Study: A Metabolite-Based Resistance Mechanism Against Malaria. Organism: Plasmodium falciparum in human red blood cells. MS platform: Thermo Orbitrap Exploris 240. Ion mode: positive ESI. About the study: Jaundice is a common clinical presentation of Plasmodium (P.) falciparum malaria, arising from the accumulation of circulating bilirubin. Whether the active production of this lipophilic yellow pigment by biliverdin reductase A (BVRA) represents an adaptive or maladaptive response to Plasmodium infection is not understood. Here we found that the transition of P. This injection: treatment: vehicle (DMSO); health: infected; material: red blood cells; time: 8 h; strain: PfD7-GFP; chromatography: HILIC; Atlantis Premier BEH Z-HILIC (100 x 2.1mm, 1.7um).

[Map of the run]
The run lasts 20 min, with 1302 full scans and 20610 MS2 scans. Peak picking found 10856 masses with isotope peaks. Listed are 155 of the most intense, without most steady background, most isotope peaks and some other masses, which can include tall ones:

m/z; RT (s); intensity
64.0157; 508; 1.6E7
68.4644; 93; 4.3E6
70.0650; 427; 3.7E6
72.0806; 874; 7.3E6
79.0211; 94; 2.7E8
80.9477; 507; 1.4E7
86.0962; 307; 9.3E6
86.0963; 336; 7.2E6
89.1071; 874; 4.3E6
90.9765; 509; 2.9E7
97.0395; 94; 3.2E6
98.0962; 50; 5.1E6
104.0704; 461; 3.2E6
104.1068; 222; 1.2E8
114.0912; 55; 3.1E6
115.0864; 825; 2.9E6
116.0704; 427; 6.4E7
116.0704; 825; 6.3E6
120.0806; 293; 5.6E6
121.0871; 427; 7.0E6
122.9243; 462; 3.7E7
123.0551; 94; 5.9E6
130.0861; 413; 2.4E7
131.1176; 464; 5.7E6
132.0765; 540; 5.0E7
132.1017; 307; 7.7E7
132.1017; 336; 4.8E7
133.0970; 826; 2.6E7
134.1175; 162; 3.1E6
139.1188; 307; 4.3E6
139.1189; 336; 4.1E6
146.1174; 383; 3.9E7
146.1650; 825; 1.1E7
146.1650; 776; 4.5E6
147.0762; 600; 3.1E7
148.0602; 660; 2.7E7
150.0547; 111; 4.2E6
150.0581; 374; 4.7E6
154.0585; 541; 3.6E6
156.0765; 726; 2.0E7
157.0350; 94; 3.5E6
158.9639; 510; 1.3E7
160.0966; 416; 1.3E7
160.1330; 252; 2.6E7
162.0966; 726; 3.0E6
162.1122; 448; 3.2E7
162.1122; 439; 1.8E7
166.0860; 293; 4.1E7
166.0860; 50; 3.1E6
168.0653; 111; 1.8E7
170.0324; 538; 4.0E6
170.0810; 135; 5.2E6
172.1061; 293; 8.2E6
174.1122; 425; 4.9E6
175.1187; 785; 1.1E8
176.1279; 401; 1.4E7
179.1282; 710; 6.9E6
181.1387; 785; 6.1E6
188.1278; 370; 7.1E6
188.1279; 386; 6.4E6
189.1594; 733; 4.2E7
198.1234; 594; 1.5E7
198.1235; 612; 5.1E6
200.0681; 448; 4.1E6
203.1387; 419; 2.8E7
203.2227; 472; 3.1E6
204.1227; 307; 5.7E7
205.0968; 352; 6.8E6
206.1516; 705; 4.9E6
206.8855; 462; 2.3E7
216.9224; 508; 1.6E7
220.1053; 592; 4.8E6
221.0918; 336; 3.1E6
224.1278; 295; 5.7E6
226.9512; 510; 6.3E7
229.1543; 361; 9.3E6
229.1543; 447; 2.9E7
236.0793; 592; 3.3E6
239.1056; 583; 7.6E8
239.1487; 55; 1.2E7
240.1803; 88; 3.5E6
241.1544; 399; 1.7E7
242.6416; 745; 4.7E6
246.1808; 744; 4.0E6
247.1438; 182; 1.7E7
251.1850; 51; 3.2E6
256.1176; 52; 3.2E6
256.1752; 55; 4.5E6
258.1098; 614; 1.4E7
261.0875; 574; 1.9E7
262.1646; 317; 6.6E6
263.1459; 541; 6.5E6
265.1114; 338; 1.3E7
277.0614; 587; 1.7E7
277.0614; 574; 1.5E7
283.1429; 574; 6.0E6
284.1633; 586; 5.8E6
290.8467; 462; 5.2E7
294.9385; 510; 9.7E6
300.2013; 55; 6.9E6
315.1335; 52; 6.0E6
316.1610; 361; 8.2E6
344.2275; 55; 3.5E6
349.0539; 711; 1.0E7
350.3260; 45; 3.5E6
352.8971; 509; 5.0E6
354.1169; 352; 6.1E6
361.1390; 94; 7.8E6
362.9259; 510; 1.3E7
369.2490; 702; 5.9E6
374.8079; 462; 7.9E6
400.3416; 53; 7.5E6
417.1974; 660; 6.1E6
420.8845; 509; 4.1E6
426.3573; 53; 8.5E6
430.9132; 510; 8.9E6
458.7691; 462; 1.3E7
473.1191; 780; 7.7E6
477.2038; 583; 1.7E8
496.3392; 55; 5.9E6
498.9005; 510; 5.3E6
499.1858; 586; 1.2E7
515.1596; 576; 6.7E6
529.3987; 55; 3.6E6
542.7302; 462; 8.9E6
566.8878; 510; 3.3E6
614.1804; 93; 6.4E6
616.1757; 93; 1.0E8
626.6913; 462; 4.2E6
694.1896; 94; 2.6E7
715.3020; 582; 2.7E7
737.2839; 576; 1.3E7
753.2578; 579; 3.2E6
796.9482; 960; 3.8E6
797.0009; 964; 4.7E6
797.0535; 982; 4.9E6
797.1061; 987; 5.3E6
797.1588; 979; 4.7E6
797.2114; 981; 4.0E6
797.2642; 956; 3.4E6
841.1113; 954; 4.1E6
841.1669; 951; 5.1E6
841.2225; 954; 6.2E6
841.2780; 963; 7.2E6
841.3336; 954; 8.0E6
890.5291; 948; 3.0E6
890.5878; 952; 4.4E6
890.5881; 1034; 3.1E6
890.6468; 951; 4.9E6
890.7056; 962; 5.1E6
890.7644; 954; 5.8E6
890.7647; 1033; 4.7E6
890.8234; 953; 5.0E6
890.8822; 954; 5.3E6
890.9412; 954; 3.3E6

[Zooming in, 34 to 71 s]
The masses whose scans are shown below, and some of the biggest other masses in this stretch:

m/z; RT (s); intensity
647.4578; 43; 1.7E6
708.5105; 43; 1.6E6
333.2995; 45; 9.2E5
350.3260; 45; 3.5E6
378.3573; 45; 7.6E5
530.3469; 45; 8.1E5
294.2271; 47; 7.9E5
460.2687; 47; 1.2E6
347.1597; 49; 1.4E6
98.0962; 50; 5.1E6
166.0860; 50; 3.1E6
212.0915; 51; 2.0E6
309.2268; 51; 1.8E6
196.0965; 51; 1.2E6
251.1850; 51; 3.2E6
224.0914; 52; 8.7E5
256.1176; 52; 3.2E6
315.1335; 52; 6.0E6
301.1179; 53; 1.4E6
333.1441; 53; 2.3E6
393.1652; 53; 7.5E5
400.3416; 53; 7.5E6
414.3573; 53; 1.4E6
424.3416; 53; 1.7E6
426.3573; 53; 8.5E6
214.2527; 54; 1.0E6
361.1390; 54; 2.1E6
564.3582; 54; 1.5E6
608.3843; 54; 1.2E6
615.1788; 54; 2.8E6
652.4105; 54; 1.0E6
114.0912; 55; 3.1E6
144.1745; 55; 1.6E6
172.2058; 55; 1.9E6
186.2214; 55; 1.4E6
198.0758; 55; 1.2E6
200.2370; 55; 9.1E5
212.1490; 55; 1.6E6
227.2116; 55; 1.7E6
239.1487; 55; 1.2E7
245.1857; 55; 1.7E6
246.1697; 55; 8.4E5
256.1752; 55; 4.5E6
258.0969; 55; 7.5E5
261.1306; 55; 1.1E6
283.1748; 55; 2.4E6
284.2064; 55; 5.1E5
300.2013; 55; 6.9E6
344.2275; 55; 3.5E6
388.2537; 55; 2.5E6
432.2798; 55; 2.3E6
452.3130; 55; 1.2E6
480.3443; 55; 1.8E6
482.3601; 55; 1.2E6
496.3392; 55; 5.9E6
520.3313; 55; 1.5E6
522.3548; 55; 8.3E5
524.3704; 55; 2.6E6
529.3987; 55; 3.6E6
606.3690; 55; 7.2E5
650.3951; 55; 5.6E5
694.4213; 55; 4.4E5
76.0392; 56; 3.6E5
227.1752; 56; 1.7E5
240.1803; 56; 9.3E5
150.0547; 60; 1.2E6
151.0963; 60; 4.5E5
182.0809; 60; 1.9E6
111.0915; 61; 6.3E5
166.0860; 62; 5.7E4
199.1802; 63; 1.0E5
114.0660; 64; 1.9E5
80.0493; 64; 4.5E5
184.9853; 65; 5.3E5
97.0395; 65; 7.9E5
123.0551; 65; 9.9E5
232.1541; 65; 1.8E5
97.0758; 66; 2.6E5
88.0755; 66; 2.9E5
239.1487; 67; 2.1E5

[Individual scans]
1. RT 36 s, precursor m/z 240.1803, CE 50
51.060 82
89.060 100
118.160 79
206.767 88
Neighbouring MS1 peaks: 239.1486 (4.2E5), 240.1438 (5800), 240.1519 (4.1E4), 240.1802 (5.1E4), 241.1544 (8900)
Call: Best ion formula, uncertain: C10H26NO5+. Much of the strong signal is not assigned to this ion. The spectrum may be mixed.

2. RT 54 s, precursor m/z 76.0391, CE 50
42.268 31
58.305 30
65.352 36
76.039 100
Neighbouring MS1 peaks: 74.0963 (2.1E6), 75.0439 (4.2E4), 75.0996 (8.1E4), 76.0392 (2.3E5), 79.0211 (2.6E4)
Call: Best ion formula, uncertain: C2H6NO2+. A better scan would help confirm this.

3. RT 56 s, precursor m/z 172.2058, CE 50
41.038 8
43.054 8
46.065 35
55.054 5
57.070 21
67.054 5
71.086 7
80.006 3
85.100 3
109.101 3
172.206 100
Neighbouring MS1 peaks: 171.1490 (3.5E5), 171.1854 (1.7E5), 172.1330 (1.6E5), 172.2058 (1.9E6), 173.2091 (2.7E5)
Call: C11H26N+; most likely C11H25N as [M+H]+. No structure assigned. Class: Organonitrogen compounds.
Ranked candidates for C11H25N [M+H]+: N,N-dimethylnonan-1-amine, CCCCCCCCCN(C)C: 46%; something else: 54%
Peak formulas, by exact mass: 41.038 C3H5+; 43.054 C3H7+ (loss of C8H19N); 46.065 C2H8N+ (loss of C9H18); 55.054 C4H7+; 57.070 C4H9+ (loss of C7H17N); 71.086 C5H11+ (loss of C6H15N); 85.100 C6H13+ (loss of C5H13N); 172.206 precursor

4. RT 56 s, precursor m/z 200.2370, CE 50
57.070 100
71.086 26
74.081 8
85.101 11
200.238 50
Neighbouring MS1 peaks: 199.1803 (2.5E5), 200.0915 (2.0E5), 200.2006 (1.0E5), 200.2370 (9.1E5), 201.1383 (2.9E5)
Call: Ion formula C13H30N+; adduct and structure open. Class: Organonitrogen compounds.
Peak formulas, by exact mass: 57.070 C4H9+ (loss of C9H21N); 71.086 C5H11+ (loss of C8H19N); 85.101 C6H13+ (loss of C7H17N); 200.238 precursor

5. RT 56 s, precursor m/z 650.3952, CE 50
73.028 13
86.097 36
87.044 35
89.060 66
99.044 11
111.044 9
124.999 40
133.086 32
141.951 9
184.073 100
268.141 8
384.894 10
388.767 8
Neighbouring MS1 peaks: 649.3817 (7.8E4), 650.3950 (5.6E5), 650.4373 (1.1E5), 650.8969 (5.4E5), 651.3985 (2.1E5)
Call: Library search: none. No confident formula. Small ions: 133.086 C6H13O3+, 111.044 C6H7O2+, 99.044 C5H7O2+, 89.060 C4H9O2+, 87.044 C4H7O2+, 86.097 C5H12N+, 73.028 C3H5O2+.

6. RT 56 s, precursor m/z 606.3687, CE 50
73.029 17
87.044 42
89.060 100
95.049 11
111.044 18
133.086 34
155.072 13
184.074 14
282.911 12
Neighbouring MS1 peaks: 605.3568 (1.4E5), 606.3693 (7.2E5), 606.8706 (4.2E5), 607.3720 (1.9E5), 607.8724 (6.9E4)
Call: Reads as multiply charged ion. This ion alone may not settle the call.

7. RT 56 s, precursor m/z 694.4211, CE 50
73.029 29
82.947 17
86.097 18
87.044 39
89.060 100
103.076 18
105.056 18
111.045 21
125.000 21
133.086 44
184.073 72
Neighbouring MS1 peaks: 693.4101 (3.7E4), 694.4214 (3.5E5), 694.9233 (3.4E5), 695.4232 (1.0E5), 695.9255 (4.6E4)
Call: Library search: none. No confident formula. Small ions: 133.086 C6H13O3+, 89.060 C4H9O2+, 87.044 C4H7O2+, 73.029 C3H5O2+.

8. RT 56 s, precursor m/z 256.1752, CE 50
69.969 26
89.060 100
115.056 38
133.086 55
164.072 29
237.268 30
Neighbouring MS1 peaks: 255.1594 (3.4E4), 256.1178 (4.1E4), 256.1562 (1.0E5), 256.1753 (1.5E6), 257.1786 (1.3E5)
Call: C10H26NO6+; most likely C10H22O6 as [M+NH4]+. No structure assigned. This ion alone may not settle the call.
Peak formulas, by exact mass: 89.060 C4H9O2+; 133.086 C6H13O3+

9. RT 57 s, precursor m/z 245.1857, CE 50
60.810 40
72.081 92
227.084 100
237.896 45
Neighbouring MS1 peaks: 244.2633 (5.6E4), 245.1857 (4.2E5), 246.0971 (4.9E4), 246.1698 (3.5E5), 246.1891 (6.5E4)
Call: Ion formula C12H25N2O3+; adduct and structure open. A better scan would help confirm this. Much of the strong signal is not assigned to this ion.

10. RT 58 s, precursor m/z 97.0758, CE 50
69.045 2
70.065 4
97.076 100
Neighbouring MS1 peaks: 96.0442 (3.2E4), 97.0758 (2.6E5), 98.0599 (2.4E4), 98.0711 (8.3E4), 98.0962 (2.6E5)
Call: C5H9N2+; most likely C5H8N2 as [M+H]+. No structure assigned. A better scan would help confirm this.
Peak formulas, by exact mass: 69.045 C3H5N2+ (loss of C2H4); 70.065 C4H8N+ (loss of HCN); 97.076 precursor

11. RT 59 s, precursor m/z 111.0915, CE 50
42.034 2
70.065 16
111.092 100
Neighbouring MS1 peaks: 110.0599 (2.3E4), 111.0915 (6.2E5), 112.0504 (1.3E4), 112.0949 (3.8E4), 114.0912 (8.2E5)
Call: Ion formula C6H11N2+; adduct and structure open. A better scan would help confirm this.
Peak formulas, by exact mass: 42.034 C2H4N+ (loss of C4H7N); 70.065 C4H8N+ (loss of C2H3N); 111.092 precursor

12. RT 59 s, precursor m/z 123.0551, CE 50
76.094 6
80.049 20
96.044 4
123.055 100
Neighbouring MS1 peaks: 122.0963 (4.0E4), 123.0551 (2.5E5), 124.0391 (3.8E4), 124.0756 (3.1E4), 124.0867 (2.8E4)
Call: C6H7N2O+; most likely C6H6N2O as [M+H]+. No structure assigned.
Ranked candidates for C6H6N2O [M+H]+: Nicotinamide, NC(=O)c1cccnc1: 48%; Isonicotinamide, NC(=O)c1ccncc1: 15%; CC1=NNC(=O)C12C=C2 (in silico): 3%; something else: 34%
Peak formulas, by exact mass: 80.049 C5H6N+ (loss of HNCO); 96.044 C5H6NO+ (loss of HCN); 123.055 precursor

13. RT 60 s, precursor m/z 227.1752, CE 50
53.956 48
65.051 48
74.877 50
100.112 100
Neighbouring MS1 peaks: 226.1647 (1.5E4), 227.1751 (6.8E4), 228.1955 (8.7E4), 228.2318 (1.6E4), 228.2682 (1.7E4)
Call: Best ion formula, uncertain: C12H23N2O2+. Much of the strong signal is not assigned to this ion.

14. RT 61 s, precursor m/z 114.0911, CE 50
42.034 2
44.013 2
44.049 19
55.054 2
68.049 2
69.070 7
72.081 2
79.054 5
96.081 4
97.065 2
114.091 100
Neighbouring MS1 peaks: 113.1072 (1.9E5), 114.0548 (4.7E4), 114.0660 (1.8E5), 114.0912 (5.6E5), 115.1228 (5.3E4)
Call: [M+H]+ of C6H11NO, probably Caprolactam, OC1=NCCCCC1. Class: Lactams.
Ranked candidates for C6H11NO [M+H]+: Caprolactam, OC1=NCCCCC1: 79%; Cyclohexanone oxime, ON=C1CCCCC1: 9%; something else: 12%
Peak formulas, by exact mass: 42.034 C2H4N+ (loss of C4H8O); 44.013 CH2NO+ (loss of C5H10); 44.049 C2H6N+ (loss of C4H6O); 55.054 C4H7+ (loss of C2H5NO); 68.049 C4H6N+ (loss of C2H6O); 69.070 C5H9+ (loss of CH3NO); 72.081 C4H10N+ (loss of C2H2O); 79.054 C6H7+ (loss of H2O + NH3); 96.081 C6H10N+ (loss of H2O); 97.065 C6H9O+ (loss of NH3); 114.091 precursor

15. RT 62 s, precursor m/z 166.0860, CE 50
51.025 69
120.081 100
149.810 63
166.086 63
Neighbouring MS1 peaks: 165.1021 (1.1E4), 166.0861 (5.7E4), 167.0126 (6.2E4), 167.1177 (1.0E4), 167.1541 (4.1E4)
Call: C9H12NO2+; most likely C9H11NO2 as [M+H]+. No structure assigned.

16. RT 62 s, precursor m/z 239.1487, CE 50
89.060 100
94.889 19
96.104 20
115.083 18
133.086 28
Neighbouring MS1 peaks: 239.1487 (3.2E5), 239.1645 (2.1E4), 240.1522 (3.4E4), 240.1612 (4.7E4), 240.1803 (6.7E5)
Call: [M+H]+ of C10H22O6; best candidate, uncertain: pentaethylene glycol, OCCOCCOCCOCCOCCO.
Ranked candidates for C10H22O6 [M+H]+: pentaethylene glycol, OCCOCCOCCOCCOCCO: 56%; something else: 44%
Peak formulas, by exact mass: 89.060 C4H9O2+ (loss of C6H14O4); 133.086 C6H13O3+ (loss of C4H10O3)

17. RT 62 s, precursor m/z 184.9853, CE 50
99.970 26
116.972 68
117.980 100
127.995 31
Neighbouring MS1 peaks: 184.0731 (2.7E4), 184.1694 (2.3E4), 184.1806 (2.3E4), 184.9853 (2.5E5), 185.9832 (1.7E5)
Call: Reads as inorganic or metal-containing ion.

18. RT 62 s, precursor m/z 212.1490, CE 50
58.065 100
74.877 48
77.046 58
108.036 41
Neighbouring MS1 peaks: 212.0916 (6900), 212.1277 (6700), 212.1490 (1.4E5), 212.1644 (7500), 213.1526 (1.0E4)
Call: Best ion formula, uncertain: C8H22NO5+.

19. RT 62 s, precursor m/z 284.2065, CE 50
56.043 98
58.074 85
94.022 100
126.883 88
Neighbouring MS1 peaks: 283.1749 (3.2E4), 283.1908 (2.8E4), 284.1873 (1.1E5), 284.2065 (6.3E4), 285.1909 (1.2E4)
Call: Best ion formula, uncertain: C12H30NO6+. A better scan would help confirm this. Much of the strong signal is not assigned to this ion. The spectrum may be mixed.

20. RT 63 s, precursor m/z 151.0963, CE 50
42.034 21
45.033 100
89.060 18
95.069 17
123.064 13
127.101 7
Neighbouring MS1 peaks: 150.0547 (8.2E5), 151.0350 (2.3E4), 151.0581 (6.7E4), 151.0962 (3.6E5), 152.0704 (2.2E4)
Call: [M+H]+ of C6H14O4, probably Triethylene glycol, OCCOCCOCCO. Class: Organooxygen compounds. A better scan would help confirm this.
Ranked candidates for C6H14O4 [M+H]+: Triethylene glycol, OCCOCCOCCO: 72%; something else: 28%
Peak formulas, by exact mass: 45.033 C2H5O+ (loss of C4H10O3); 89.060 C4H9O2+ (loss of C2H6O2)

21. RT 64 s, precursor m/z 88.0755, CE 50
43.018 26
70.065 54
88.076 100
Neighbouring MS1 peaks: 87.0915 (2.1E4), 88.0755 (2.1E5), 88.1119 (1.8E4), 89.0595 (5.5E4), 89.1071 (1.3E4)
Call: C4H10NO+; most likely C4H9NO as [M+H]+. No structure assigned.
Ranked candidates for C4H9NO [M+H]+: Dimethylacetamide, CC(=O)N(C)C: 12%; 3-aminobutan-2-one, CC(=O)C(C)N: 7%; pyrrolidin-3-ol, OC1CCNC1: 4%; 2-(1-Aziridinyl)ethanol, OCCN1CC1: 3%; something else: 74%
Peak formulas, by exact mass: 43.018 C2H3O+ (loss of C2H7N); 70.065 C4H8N+ (loss of H2O); 88.076 precursor

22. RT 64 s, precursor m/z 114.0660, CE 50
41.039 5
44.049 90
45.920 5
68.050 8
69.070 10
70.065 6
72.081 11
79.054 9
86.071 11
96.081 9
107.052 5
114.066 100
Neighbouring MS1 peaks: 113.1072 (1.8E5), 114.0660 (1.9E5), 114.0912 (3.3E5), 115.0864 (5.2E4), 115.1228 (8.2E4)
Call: [M+H]+ of C4H7N3O, probably Creatinine, CN1CC(=O)NC1=N. The spectrum may be mixed.
Ranked candidates for C4H7N3O [M+H]+: Creatinine, CN1CC(=O)NC1=N: 83%; something else: 17%
Peak formulas, by exact mass: 41.039 C3H5+ (loss of CH3N3O); 44.049 C2H6N+ (loss of C2H2N2O); 86.071 C3H8N3+ (loss of CO); 114.066 precursor

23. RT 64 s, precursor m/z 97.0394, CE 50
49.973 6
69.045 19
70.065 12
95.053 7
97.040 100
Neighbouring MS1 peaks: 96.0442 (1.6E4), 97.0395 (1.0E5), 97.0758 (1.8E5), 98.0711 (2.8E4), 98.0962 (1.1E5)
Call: C4H5N2O+; most likely C4H4N2O as [M+H]+. No structure assigned. The spectrum may be mixed.

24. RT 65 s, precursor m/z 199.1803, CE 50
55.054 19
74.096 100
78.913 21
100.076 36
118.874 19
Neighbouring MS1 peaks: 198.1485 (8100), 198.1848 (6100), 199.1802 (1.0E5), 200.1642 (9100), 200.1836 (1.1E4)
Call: C11H23N2O+; most likely C11H22N2O as [M+H]+. No structure assigned. Class: Organic carbonic acids and derivatives.
Ranked candidates for C11H22N2O [M+H]+: 3-cyclohexyl-1,1-diethylurea, CCN(CC)C(=O)NC1CCCCC1: 48%; something else: 52%
Peak formulas, by exact mass: 55.054 C4H7+ (loss of C7H16N2O); 74.096 C4H12N+ (loss of C7H11NO); 100.076 C5H10NO+ (loss of C6H13N)

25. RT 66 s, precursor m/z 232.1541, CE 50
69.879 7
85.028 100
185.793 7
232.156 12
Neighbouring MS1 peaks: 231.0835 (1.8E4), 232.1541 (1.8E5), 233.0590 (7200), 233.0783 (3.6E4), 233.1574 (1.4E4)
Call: Ion formula C11H22NO4+; adduct and structure open.
Peak formulas, by exact mass: 85.028 C4H5O2+ (loss of C7H17NO2); 232.156 precursor

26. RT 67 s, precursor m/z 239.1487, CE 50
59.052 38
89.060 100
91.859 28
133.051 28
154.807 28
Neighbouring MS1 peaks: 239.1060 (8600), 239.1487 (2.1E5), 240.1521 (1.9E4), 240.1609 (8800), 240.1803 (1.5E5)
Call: Ion formula C10H23O6+; adduct and structure open. Much of the strong signal is not assigned to this ion.

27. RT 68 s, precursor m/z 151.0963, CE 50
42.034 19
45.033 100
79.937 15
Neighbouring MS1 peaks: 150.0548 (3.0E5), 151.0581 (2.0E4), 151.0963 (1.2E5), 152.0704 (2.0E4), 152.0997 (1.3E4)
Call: C6H15O4+; most likely C6H14O4 as [M+H]+. No structure assigned.
Ranked candidates for C6H14O4 [M+H]+: Triethylene glycol, OCCOCCOCCO: 34%; 2,4-dimethoxybutane-1,3-diol, COCC(O)C(CO)OC: 4%; something else: 62%
Peak formulas, by exact mass: 45.033 C2H5O+ (loss of C4H10O3)

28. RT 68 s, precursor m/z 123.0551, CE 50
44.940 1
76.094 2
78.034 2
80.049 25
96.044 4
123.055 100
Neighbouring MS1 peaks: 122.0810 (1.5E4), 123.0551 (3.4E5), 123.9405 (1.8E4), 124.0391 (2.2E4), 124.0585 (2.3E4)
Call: Likely Nicotinamide, NC(=O)c1cccnc1 or a close isomer (C6H6N2O, [M+H]+). Class: Pyridines and derivatives.
Ranked candidates for C6H6N2O [M+H]+: Nicotinamide, NC(=O)c1cccnc1: 44%; something else: 56%
Peak formulas, by exact mass: 78.034 C5H4N+ (loss of CH3NO); 80.049 C5H6N+ (loss of HNCO); 96.044 C5H6NO+ (loss of HCN); 123.055 precursor

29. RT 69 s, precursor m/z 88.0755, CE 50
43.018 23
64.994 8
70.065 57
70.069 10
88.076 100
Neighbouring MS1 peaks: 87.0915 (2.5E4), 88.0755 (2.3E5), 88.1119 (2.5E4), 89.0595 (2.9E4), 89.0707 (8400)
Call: C4H10NO+; most likely C4H9NO as [M+H]+. No structure assigned.
Ranked candidates for C4H9NO [M+H]+: 3-aminobut-3-en-2-ol, C=C(N)C(C)O: 11%; 2-(1-Aziridinyl)ethanol, OCCN1CC1: 6%; (1-methylaziridin-2-yl)methanol, CN1CC1CO: 5%; something else: 78%
Peak formulas, by exact mass: 43.018 C2H3O+ (loss of C2H7N); 70.065 C4H8N+ (loss of H2O); 88.076 precursor

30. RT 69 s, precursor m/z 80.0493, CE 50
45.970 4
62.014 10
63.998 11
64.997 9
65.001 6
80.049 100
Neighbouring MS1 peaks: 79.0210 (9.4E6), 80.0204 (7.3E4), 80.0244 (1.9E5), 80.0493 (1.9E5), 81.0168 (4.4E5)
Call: Comes out with scan 28, whose fragments include this mass, so it may be a piece broken off in the ion source. Going by this scan only: Best ion formula, uncertain: C5H6N+. A better scan would help confirm this. The spectrum may be mixed.

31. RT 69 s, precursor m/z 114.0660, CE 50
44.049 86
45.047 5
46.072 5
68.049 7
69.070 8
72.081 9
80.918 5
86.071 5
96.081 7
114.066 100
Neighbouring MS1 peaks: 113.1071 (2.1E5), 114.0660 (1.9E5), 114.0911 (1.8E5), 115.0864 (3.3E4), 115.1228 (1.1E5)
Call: C4H8N3O+; most likely C4H7N3O as [M+H]+. No structure assigned. A better scan would help confirm this. The spectrum may be mixed.
Peak formulas, by exact mass: 44.049 C2H6N+ (loss of C2H2N2O); 86.071 C3H8N3+ (loss of CO); 114.066 precursor

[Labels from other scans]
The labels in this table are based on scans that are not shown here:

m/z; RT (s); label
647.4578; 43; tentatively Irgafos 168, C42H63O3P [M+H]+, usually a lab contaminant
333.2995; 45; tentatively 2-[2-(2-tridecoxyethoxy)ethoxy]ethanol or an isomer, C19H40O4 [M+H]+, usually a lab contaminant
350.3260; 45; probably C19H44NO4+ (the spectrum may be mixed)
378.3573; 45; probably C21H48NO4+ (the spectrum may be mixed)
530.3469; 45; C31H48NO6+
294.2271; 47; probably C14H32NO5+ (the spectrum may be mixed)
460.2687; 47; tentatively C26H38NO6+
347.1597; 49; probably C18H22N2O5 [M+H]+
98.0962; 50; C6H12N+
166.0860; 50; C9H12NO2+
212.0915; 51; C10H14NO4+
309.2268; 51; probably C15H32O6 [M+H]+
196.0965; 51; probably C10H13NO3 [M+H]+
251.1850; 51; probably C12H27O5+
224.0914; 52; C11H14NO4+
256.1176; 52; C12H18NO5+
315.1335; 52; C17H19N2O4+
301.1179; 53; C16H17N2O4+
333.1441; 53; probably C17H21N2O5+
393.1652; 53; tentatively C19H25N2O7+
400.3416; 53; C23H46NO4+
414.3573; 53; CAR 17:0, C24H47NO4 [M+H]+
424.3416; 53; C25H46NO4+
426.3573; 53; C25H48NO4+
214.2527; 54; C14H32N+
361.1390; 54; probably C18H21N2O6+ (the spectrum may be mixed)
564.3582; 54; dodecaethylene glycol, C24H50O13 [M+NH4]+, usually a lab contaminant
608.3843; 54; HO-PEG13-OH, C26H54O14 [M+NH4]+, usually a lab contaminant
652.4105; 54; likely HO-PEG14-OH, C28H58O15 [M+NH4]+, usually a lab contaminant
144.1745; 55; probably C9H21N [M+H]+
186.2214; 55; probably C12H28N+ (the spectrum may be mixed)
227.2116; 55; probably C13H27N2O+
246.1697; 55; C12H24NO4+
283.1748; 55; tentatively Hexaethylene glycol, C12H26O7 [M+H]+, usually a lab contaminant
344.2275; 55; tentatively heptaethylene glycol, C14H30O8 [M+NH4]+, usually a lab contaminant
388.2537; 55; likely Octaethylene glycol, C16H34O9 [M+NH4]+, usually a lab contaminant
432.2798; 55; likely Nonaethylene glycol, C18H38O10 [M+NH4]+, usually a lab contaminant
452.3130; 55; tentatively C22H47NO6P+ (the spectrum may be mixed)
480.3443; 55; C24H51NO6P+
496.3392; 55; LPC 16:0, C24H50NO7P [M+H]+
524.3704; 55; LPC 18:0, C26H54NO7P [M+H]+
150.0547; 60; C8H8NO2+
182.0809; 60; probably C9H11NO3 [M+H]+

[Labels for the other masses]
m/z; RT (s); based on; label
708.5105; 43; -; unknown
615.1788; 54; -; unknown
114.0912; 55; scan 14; likely Caprolactam, C6H11NO [M+H]+, usually a lab contaminant
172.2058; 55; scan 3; probably C11H25N [M+H]+
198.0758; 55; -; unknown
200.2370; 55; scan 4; C13H30N+
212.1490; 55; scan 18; tentatively C8H22NO5+
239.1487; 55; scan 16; tentatively pentaethylene glycol, C10H22O6 [M+H]+, usually a lab contaminant
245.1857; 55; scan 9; probably C12H25N2O3+ (the spectrum may be mixed)
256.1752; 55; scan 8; probably C10H22O6 [M+NH4]+, in a PEG-type series, so probably a contaminant
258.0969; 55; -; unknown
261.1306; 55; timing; probably [M+Na]+ of the molecule that gives 239.1487 (tentatively pentaethylene glycol), usually a lab contaminant
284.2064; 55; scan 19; tentatively C12H30NO6+ (the spectrum may be mixed)
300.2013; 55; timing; probably [M+NH4]+ of the molecule that gives 283.1748 (tentatively Hexaethylene glycol), usually a lab contaminant
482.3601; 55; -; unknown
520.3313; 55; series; likely a PEG-type polymer or detergent, in a series 44.026 Da apart in neutral mass
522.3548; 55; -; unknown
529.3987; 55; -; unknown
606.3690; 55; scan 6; probably a multiply charged ion, in a PEG-type series, so probably a contaminant
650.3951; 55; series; likely a PEG-type polymer or detergent, in a series 44.026 Da apart in neutral mass
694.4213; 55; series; likely a PEG-type polymer or detergent, in a series 44.026 Da apart in neutral mass
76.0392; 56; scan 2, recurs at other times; tentatively C2H6NO2+ (perhaps background, or a peak's tail)
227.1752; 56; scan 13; tentatively C12H23N2O2+ (the spectrum may be mixed)
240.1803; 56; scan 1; tentatively C10H26NO5+ (the spectrum may be mixed)
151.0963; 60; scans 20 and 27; likely Triethylene glycol, C6H14O4 [M+H]+, usually a lab contaminant
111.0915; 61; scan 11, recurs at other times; probably C6H11N2+ (perhaps background, or a peak's tail)
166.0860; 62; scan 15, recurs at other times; probably C9H11NO2 [M+H]+ (perhaps background, or a peak's tail)
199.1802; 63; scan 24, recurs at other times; probably C11H22N2O [M+H]+ (perhaps background, or a peak's tail)
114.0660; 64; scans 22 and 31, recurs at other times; likely Creatinine, C4H7N3O [M+H]+ (the spectrum may be mixed) (perhaps background, or a peak's tail)
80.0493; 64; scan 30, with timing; C5H6N+, probably an in-source fragment of the molecule that gives 123.0551 (likely Nicotinamide or an isomer)
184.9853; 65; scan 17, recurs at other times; probably an inorganic or metal-containing ion (perhaps background, or a peak's tail)
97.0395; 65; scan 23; probably C4H4N2O [M+H]+ (the spectrum may be mixed)
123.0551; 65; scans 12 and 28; likely Nicotinamide or an isomer, C6H6N2O [M+H]+
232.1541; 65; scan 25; C11H22NO4+
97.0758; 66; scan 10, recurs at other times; probably C5H8N2 [M+H]+ (perhaps background, or a peak's tail)
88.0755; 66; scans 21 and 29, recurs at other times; probably C4H9NO [M+H]+ (perhaps background, or a peak's tail)
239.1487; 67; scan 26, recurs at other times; probably C10H23O6+ (the spectrum may be mixed) (perhaps background, or a peak's tail)

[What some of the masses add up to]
- At 55 s, 2 masses probably come from one molecule, tentatively pentaethylene glycol (C10H22O6), usually a lab contaminant: 239.1487 [M+H]+ and 261.1306 [M+Na]+.
- At 55 s, 2 masses probably come from one molecule, tentatively Hexaethylene glycol (C12H26O7), usually a lab contaminant: 283.1748 [M+H]+ and 300.2013 [M+NH4]+.
- At 65 s, 2 masses probably come from one molecule, likely Nicotinamide or an isomer (C6H6N2O): 123.0551 [M+H]+ and 80.0493 fragment.